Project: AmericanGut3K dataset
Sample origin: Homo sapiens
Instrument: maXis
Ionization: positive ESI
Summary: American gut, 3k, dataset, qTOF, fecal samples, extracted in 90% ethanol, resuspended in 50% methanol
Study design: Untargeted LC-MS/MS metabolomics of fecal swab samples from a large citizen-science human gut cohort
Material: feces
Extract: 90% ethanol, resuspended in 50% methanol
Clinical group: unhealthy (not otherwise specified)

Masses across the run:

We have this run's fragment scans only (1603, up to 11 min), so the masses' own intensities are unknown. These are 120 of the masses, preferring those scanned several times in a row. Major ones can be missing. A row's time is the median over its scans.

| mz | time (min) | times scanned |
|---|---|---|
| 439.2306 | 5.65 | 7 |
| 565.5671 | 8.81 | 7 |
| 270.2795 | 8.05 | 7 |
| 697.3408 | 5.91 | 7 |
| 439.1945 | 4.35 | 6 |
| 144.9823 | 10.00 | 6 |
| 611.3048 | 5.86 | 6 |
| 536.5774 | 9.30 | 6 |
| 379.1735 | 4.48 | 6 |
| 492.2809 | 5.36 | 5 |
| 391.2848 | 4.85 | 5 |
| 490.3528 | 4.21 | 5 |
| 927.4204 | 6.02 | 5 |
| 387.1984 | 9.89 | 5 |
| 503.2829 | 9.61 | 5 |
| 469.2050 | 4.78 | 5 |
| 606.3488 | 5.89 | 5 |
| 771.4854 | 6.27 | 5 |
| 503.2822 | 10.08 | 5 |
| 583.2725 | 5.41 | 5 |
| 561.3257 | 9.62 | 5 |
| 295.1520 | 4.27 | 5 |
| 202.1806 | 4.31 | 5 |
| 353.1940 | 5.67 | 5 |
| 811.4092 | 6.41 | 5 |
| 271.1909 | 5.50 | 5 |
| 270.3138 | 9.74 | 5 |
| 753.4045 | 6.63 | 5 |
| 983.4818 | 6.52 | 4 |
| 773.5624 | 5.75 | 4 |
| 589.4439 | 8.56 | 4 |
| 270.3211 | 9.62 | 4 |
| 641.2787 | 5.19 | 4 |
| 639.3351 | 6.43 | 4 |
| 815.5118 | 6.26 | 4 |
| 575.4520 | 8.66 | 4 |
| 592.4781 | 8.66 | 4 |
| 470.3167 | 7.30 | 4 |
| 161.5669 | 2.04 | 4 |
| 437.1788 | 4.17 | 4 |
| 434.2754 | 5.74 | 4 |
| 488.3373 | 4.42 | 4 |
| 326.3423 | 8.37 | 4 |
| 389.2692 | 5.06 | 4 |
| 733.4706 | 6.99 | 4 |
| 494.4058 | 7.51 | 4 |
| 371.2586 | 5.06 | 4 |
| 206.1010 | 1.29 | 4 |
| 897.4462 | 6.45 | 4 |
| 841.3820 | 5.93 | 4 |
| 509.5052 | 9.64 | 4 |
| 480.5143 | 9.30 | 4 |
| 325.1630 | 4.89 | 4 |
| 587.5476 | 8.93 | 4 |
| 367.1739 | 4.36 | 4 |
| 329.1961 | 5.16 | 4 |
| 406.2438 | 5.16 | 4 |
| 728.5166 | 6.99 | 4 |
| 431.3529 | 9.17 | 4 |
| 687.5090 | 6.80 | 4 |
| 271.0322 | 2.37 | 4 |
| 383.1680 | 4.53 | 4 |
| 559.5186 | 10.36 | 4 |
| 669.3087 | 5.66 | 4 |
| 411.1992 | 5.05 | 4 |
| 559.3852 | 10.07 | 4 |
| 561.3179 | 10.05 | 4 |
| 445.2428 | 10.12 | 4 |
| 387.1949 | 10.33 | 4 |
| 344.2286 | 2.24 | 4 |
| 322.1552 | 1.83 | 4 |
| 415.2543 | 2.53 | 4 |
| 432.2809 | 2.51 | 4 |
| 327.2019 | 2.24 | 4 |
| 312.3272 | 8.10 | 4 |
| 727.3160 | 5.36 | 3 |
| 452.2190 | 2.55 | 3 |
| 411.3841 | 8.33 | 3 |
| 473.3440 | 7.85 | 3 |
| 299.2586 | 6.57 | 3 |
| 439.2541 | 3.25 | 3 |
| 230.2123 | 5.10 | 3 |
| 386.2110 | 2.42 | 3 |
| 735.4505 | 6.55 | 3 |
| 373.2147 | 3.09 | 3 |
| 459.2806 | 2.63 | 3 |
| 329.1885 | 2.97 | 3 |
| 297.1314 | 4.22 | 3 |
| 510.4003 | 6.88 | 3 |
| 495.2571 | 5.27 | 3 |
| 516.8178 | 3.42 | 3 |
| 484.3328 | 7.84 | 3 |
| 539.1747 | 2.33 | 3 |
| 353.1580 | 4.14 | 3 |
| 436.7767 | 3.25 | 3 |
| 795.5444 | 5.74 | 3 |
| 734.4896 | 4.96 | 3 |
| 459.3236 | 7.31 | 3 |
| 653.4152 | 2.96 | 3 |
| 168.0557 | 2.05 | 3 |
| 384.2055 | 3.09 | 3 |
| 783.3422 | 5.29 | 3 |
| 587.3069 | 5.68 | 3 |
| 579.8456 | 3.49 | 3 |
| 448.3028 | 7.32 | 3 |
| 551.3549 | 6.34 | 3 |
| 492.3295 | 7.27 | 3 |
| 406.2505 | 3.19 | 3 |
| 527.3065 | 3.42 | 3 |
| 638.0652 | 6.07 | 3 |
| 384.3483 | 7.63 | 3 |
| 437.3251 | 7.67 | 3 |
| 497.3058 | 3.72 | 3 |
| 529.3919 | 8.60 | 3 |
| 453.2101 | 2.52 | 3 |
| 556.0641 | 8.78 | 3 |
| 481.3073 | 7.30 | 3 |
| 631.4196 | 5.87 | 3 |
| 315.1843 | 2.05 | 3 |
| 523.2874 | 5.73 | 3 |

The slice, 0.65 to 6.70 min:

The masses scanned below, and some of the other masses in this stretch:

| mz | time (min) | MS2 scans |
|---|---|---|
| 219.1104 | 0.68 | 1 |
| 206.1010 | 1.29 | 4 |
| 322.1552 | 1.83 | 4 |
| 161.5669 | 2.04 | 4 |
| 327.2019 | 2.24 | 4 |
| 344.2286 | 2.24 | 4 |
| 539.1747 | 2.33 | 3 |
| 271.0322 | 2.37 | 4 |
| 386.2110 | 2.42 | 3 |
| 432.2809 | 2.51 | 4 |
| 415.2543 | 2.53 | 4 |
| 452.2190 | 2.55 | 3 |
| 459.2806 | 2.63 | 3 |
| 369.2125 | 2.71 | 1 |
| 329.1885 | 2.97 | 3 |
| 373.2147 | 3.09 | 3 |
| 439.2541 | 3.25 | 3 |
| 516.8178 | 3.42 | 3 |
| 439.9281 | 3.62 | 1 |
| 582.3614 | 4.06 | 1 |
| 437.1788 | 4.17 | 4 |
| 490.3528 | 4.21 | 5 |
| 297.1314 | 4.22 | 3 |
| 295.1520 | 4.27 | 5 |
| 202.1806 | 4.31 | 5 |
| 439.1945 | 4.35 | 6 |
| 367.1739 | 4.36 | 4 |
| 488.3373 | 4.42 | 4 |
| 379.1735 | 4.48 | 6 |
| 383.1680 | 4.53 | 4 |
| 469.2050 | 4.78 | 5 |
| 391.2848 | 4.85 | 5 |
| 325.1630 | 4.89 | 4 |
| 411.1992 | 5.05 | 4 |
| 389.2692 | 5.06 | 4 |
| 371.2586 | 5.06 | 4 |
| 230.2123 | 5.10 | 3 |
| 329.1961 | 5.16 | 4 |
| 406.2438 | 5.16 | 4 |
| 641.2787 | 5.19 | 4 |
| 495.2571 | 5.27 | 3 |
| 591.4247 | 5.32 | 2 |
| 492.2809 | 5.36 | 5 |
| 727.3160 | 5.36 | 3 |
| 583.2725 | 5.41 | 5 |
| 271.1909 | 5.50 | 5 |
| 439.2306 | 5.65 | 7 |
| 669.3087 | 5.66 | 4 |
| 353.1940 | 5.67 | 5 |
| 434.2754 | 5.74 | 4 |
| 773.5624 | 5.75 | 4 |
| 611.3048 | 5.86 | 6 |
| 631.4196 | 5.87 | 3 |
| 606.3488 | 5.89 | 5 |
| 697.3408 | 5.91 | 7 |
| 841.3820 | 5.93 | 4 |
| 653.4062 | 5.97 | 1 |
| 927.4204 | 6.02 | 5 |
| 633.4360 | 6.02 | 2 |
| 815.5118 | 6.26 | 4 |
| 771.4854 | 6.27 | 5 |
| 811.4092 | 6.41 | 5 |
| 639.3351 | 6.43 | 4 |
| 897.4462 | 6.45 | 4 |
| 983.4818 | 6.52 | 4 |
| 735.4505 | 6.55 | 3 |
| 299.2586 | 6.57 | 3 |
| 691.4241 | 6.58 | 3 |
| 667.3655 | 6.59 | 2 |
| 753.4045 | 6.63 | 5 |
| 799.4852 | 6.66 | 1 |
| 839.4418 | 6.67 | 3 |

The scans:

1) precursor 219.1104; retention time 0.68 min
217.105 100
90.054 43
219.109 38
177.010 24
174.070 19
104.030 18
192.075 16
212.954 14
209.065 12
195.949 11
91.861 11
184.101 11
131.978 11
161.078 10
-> Fragments with one fitting formula: 90.054 C3H8NO2+. Formula: undetermined. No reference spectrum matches.

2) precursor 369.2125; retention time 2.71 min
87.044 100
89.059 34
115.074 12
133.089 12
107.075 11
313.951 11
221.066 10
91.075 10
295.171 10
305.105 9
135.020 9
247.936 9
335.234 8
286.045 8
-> Fragments with one fitting formula: 91.075 C4H11O2+, 89.059 C4H9O2+, 87.044 C4H7O2+. Commonly read as 89.059 (polyethylene glycol unit), though other structures fit. Candidate ion formulas, none certain: C16H33O9+, score 0.14. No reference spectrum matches.

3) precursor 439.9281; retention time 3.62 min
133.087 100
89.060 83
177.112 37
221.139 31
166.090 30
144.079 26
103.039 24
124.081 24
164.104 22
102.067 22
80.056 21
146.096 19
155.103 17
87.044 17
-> Fragments with one fitting formula: 146.096 C10H12N+, 103.039 C4H7O3+, 89.060 C4H9O2+, 87.044 C4H7O2+. Commonly read as 89.060 (polyethylene glycol unit), though other structures fit. Formula: undetermined. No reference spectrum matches.

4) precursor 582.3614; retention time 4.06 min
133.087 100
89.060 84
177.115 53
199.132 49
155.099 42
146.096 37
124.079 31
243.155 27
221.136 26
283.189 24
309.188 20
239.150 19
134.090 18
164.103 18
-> Fragments with one fitting formula: 146.096 C10H12N+, 89.060 C4H9O2+. Commonly read as 89.060 (polyethylene glycol unit), though other structures fit. Formula: undetermined. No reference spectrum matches.

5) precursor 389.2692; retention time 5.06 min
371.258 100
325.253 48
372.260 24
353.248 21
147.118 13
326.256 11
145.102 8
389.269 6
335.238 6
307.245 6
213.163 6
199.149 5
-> Ion formula C24H37O4+; adduct and structure open. Class: Steroids and steroid derivatives.
Fragment ions: 389.269: C24H37O4+ (precursor); 371.258: C24H35O3+; 353.248: C24H33O2+; 335.238: C24H31O+; 325.253: C23H33O+; 213.163: C16H21+; 145.102: C11H13+

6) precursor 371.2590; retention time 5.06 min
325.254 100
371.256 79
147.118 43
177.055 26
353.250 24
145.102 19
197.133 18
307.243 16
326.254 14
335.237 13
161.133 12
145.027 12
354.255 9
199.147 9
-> Ion formula C24H35O3+; adduct and structure open. Class: Steroids and steroid derivatives.
Fragment ions: 371.256: C24H35O3+ (precursor); 335.237: C24H31O+; 325.254: C23H33O+; 307.243: C23H31+; 199.147: C15H19+; 197.133: C15H17+; 177.055: C10H9O3+; 145.102: C11H13+; 145.027: C9H5O2+
Possible structures for C24H34O3 [M+H]+ (probability): CC(CCC(=O)O)C1CCC2C3C=CC4C=CCCC4(C)C3CC(=O)C12C (in silico), p=0.10; 3-Oxo-5beta-chola-8(14),11-dien-24-oic Acid, CC(CCC(=O)O)C1CCC2=C3CCC4CC(=O)CCC4(C)C3C=CC21C, p=0.04; other, p=0.86

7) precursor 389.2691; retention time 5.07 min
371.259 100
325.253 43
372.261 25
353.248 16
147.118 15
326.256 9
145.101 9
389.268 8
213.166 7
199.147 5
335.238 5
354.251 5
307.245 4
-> Ion formula C24H37O4+; adduct and structure open. Class: Steroids and steroid derivatives.
Fragment ions: 389.268: C24H37O4+ (precursor); 371.259: C24H35O3+; 353.248: C24H33O2+; 335.238: C24H31O+; 325.253: C23H33O+; 199.147: C15H19+; 145.101: C11H13+

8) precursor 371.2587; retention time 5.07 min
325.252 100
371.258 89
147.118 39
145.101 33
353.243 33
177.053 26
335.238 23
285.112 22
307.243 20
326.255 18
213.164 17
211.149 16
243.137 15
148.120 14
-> Ion formula C24H35O3+; adduct and structure open. Class: Steroids and steroid derivatives.
Fragment ions: 371.258: C24H35O3+ (precursor); 335.238: C24H31O+; 325.252: C23H33O+; 307.243: C23H31+; 243.137: C16H19O2+; 213.164: C16H21+; 211.149: C16H19+; 177.053: C10H9O3+; 145.101: C11H13+
Possible structures for C24H34O3 [M+H]+ (probability): CC(CCC(=O)O)C1CCC2C3C=CC4C=CCCC4(C)C3CC(=O)C12C (in silico), p=0.10; 3-Oxo-5beta-chola-8(14),11-dien-24-oic Acid, CC(CCC(=O)O)C1CCC2=C3CCC4CC(=O)CCC4(C)C3C=CC21C, p=0.04; other, p=0.86

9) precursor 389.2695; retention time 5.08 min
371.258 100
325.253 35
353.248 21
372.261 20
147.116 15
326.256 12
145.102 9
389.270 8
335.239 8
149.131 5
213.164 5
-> Ion formula C24H37O4+; adduct and structure open. Class: Steroids and steroid derivatives.
Fragment ions: 389.270: C24H37O4+ (precursor); 371.258: C24H35O3+; 353.248: C24H33O2+; 325.253: C23H33O+; 213.164: C16H21+; 149.131: C11H17+; 147.116: C11H15+; 145.102: C11H13+

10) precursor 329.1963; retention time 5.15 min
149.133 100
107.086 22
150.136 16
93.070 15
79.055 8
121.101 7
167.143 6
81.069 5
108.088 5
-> Likely formula C17H28O6 ([M+H]+, ion C17H29O6+). Class: Carboxylic acids and derivatives.
Fragment ions: 167.143: C11H19O+; 149.133: C11H17+; 121.101: C9H13+; 107.086: C8H11+; 93.070: C7H9+; 81.069: C6H9+

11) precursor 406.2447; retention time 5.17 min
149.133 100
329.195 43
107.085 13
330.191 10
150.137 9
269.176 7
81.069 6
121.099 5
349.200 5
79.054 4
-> Likely formula C19H32O8 ([M+NH4]+, ion C19H36NO8+). Class: Carboxylic acids and derivatives.
Fragment ions: 330.191: C16H28NO6+; 329.195: C17H29O6+; 269.176: C15H25O4+; 149.133: C11H17+; 107.085: C8H11+; 81.069: C6H9+; 79.054: C6H7+

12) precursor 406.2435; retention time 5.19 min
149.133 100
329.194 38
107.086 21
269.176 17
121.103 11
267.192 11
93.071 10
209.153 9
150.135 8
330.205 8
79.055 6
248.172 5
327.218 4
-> Likely formula C19H32O8 ([M+NH4]+, ion C19H36NO8+). Class: Carboxylic acids and derivatives.
Fragment ions: 329.194: C17H29O6+; 269.176: C15H25O4+; 209.153: C13H21O2+; 149.133: C11H17+; 107.086: C8H11+; 79.055: C6H7+

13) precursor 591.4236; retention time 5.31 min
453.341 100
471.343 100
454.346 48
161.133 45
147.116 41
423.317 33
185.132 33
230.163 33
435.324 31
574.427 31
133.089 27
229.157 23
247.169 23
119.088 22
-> Tentative composition C35H59O7+.

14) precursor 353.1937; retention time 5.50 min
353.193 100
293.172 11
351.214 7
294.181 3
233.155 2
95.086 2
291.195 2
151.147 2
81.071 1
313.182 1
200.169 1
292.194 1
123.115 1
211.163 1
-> Likely formula C17H30O6 ([M+Na]+, ion C17H30NaO6+).
Fragment ions: 353.193: C17H30NaO6+ (precursor); 293.172: C15H26NaO4+; 233.155: C15H21O2+; 151.147: C11H19+; 95.086: C7H11+
Possible structures for C17H30O6 [M+Na]+ (probability): (3,7-diacetyloxy-2,8-dimethylnonan-5-yl) acetate, CC(=O)OC(CC(OC(C)=O)C(C)C)CC(OC(C)=O)C(C)C, p=0.11; 2,2-bis(acetyloxymethyl)nonyl acetate, CCCCCCCC(COC(C)=O)(COC(C)=O)COC(C)=O, p=0.11; other, p=0.78

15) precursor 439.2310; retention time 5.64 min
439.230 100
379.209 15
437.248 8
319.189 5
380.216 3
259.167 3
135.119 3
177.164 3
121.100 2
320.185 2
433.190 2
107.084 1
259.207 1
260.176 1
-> Likely formula C21H36O8 ([M+Na]+, ion C21H36NaO8+). Class: Carboxylic acids and derivatives.
Fragment ions: 439.230: C21H36NaO8+ (precursor); 379.209: C19H32NaO6+; 259.167: C15H24NaO2+; 177.164: C13H21+; 107.084: C8H11+

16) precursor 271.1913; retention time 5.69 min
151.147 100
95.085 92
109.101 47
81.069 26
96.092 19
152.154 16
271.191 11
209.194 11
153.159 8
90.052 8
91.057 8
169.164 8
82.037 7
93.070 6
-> Likely formula C15H26O4 ([M+H]+, ion C15H27O4+).
Fragment ions: 271.191: C15H27O4+ (precursor); 151.147: C11H19+; 109.101: C8H13+; 95.085: C7H11+; 93.070: C7H9+; 81.069: C6H9+
Possible structures for C15H26O4 [M+H]+ (probability): [(Z)-2-acetyloxyundec-5-enyl] acetate, CCCCCC=CCCC(COC(C)=O)OC(C)=O, p=0.08; CC(=O)OCCC1C(C)(C)CCCC1(C)OC(C)=O, p=0.04; CCCCCC=CCC(CCOC(C)=O)OC(C)=O (in silico), p=0.03; other, p=0.85

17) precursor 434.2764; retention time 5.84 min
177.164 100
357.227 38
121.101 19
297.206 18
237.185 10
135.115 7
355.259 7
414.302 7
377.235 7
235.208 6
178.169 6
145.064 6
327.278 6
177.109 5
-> Likely formula C21H36O8 ([M+NH4]+, ion C21H40NO8+). Class: Carboxylic acids and derivatives.
Fragment ions: 357.227: C19H33O6+; 297.206: C17H29O4+; 237.185: C15H25O2+; 177.164: C13H21+; 145.064: C10H9O+; 121.101: C9H13+
Possible structures for C21H36O8 [M+NH4]+ (probability): [7-acetyloxy-4,4-bis(3-acetyloxypropyl)heptyl] acetate, CC(=O)OCCCC(CCCOC(C)=O)(CCCOC(C)=O)CCCOC(C)=O, p=0.15; [(2S,3S,4R)-2,3,4-triacetyloxytridecyl] acetate, CCCCCCCCCC(OC(C)=O)C(OC(C)=O)C(COC(C)=O)OC(C)=O, p=0.11; other, p=0.74

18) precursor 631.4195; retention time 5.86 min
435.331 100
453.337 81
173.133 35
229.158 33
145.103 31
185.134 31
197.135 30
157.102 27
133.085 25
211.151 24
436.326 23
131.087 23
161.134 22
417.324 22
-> Ion formula C37H59O8+; adduct and structure open.

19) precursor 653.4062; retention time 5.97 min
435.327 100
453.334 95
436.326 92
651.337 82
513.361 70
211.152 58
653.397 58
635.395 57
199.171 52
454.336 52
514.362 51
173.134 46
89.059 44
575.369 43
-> Mass differences fit H2O to 635.395. Fragments with one fitting formula: 89.059 C4H9O2+. Commonly read as 89.059 (polyethylene glycol unit), though other structures fit. Formula: undetermined. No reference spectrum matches.

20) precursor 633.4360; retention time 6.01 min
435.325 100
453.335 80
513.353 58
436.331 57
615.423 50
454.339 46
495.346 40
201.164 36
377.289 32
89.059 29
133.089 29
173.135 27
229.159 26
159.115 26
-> Tentative composition C37H61O8+. A better scan would help confirm this.

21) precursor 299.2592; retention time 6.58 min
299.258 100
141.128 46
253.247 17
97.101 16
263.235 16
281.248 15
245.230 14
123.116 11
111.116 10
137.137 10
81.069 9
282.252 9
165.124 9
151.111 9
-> Likely formula C18H34O3 ([M+H]+, ion C18H35O3+).

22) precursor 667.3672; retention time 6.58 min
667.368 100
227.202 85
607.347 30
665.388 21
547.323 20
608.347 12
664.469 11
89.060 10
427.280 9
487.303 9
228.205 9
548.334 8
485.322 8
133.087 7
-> Mass differences fit C2H4O2 to 607.347, C6H12O6 to 487.303. Fragments with one fitting formula: 89.060 C4H9O2+. Formula: undetermined. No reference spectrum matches.

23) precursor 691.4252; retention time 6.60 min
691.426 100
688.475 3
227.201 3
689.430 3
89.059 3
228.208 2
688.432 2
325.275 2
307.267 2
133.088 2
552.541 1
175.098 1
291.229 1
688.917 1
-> Tentative composition C33H64NaO13+. Another ion of the same compound would help confirm this.

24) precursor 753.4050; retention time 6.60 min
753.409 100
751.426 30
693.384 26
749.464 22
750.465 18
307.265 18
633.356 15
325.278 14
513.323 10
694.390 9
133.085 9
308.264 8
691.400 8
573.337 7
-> Mass differences fit C2H4O2 to 693.384, C6H12O6 to 573.337. Formula: undetermined. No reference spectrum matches.

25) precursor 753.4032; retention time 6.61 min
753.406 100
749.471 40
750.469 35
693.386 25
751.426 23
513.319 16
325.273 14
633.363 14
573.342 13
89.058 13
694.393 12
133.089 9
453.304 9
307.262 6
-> Mass differences fit C6H12O6 to 573.342. Fragments with one fitting formula: 89.058 C4H9O2+. Commonly read as 89.058 (polyethylene glycol unit), though other structures fit. Formula: undetermined. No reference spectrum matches.

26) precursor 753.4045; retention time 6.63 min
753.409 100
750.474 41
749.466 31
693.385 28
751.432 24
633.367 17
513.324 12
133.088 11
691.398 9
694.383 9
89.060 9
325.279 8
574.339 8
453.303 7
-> Mass differences fit C2H4O2 to 693.385. Fragments with one fitting formula: 89.060 C4H9O2+. Commonly read as 89.060 (polyethylene glycol unit), though other structures fit. Formula: undetermined. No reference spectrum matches.

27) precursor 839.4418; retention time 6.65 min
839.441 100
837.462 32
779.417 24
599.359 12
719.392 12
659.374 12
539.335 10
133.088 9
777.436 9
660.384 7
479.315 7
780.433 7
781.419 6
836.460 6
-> Tentative composition C41H68NaO16+. A better scan would help confirm this.
Fragment ions: 839.441: C41H68NaO16+ (precursor); 779.417: C39H64NaO14+; 777.436: C40H66NaO13+; 719.392: C37H60NaO12+; 660.384: C35H57NaO10+•; 659.374: C35H56NaO10+; 599.359: C28H55O13+; 539.335: C31H48NaO6+; 479.315: C29H44NaO4+

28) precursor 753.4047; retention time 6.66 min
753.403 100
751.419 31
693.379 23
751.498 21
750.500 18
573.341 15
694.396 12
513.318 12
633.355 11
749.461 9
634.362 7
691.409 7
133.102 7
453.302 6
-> Mass differences fit C6H12O6 to 573.341. Formula: undetermined. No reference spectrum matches.

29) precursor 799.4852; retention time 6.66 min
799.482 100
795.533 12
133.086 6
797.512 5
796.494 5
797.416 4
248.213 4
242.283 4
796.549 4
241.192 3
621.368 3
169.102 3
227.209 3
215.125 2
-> Formula: undetermined. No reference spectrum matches.

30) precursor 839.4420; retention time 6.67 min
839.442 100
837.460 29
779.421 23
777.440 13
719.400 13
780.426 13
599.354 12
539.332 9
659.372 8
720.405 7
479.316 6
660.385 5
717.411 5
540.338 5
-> Tentative composition C41H68NaO16+. A better scan would help confirm this.
Fragment ions: 839.442: C41H68NaO16+ (precursor); 777.440: C40H66NaO13+; 660.385: C35H57NaO10+•; 659.372: C35H56NaO10+; 599.354: C33H52NaO8+; 540.338: C31H49NaO6+•; 539.332: C31H48NaO6+

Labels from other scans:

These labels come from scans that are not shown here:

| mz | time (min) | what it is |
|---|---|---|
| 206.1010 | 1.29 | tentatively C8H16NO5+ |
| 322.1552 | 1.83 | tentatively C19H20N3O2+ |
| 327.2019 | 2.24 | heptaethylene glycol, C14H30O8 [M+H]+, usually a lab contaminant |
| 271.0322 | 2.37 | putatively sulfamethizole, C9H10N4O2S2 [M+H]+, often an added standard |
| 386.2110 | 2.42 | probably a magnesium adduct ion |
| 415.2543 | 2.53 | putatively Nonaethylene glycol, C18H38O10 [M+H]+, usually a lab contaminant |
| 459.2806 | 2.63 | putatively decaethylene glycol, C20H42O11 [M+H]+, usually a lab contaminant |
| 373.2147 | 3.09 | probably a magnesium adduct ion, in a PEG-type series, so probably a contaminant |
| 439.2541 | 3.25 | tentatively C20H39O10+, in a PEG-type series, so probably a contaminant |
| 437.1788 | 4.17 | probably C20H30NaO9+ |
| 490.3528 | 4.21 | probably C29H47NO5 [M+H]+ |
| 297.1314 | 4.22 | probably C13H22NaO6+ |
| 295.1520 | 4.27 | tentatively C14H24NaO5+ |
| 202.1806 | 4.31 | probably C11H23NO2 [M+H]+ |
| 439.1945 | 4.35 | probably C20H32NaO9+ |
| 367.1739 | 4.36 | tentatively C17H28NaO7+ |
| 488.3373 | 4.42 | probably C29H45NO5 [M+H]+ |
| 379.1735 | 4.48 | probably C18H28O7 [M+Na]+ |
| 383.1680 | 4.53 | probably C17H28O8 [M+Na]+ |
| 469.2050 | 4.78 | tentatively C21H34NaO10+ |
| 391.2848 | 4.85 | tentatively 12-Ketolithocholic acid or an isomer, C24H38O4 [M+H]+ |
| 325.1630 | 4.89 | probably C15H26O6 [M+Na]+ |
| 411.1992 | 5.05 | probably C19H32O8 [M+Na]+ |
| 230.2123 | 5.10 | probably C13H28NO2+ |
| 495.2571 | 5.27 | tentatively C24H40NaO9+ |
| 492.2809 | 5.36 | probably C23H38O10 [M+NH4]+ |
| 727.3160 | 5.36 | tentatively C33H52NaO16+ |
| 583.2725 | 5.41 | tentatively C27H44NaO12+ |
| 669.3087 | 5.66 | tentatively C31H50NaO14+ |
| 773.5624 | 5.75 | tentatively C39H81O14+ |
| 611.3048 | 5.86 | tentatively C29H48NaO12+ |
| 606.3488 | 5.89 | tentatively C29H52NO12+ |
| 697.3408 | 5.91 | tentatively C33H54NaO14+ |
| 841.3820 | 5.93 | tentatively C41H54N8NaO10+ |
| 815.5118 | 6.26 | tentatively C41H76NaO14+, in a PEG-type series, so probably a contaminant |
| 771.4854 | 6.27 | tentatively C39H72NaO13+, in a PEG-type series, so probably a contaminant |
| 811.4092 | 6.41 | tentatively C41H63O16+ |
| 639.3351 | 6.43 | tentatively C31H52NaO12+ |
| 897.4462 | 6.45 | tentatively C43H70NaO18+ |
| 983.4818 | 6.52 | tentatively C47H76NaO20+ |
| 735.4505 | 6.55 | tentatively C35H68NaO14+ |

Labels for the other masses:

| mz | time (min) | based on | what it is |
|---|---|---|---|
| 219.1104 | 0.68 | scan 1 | no label |
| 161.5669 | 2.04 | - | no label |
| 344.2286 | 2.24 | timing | probably [M+NH4]+ of the molecule that gives 327.2019 (heptaethylene glycol), usually a lab contaminant |
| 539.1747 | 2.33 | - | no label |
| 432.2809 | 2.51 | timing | probably [M+NH4]+ of the molecule that gives 415.2543 (putatively Nonaethylene glycol), usually a lab contaminant |
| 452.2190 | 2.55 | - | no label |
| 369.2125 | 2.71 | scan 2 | no label |
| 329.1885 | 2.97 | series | likely a PEG-type polymer or detergent, one of a series with steps of C2H4O |
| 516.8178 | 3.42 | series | likely a PEG-type polymer or detergent, one of a series with steps of C2H4O |
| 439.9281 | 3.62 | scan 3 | no label |
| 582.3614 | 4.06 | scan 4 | no label |
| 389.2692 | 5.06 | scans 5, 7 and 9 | C24H37O4+ |
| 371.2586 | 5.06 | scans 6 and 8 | C24H35O3+ |
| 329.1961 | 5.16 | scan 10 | probably C17H28O6 [M+H]+ |
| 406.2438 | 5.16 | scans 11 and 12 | probably C19H32O8 [M+NH4]+ |
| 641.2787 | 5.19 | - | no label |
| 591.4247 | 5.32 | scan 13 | tentatively C35H59O7+ |
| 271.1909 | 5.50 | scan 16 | probably C15H26O4 [M+H]+ |
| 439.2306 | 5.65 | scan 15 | probably C21H36O8 [M+Na]+ |
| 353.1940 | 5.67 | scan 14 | probably C17H30O6 [M+Na]+ |
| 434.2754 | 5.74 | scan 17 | probably C21H36O8 [M+NH4]+ |
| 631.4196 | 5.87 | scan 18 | probably C37H59O8+ |
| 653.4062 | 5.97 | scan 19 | no label |
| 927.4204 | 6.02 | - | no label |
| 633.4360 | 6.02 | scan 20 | tentatively C37H61O8+ |
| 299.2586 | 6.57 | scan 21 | probably C18H34O3 [M+H]+ |
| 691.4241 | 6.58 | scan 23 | tentatively C33H64NaO13+ |
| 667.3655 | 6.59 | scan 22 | no label |
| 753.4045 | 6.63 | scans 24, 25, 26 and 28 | no label |
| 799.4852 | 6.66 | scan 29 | no label |
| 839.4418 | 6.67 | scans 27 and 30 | tentatively C41H68NaO16+ |

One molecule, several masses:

- At 2.24 min, 2 masses probably come from one molecule, heptaethylene glycol (C14H30O8), usually a lab contaminant: 327.2019 [M+H]+ and 344.2286 [M+NH4]+.
- At 2.53 min, 2 masses probably come from one molecule, putatively Nonaethylene glycol (C18H38O10), usually a lab contaminant: 415.2543 [M+H]+ and 432.2809 [M+NH4]+.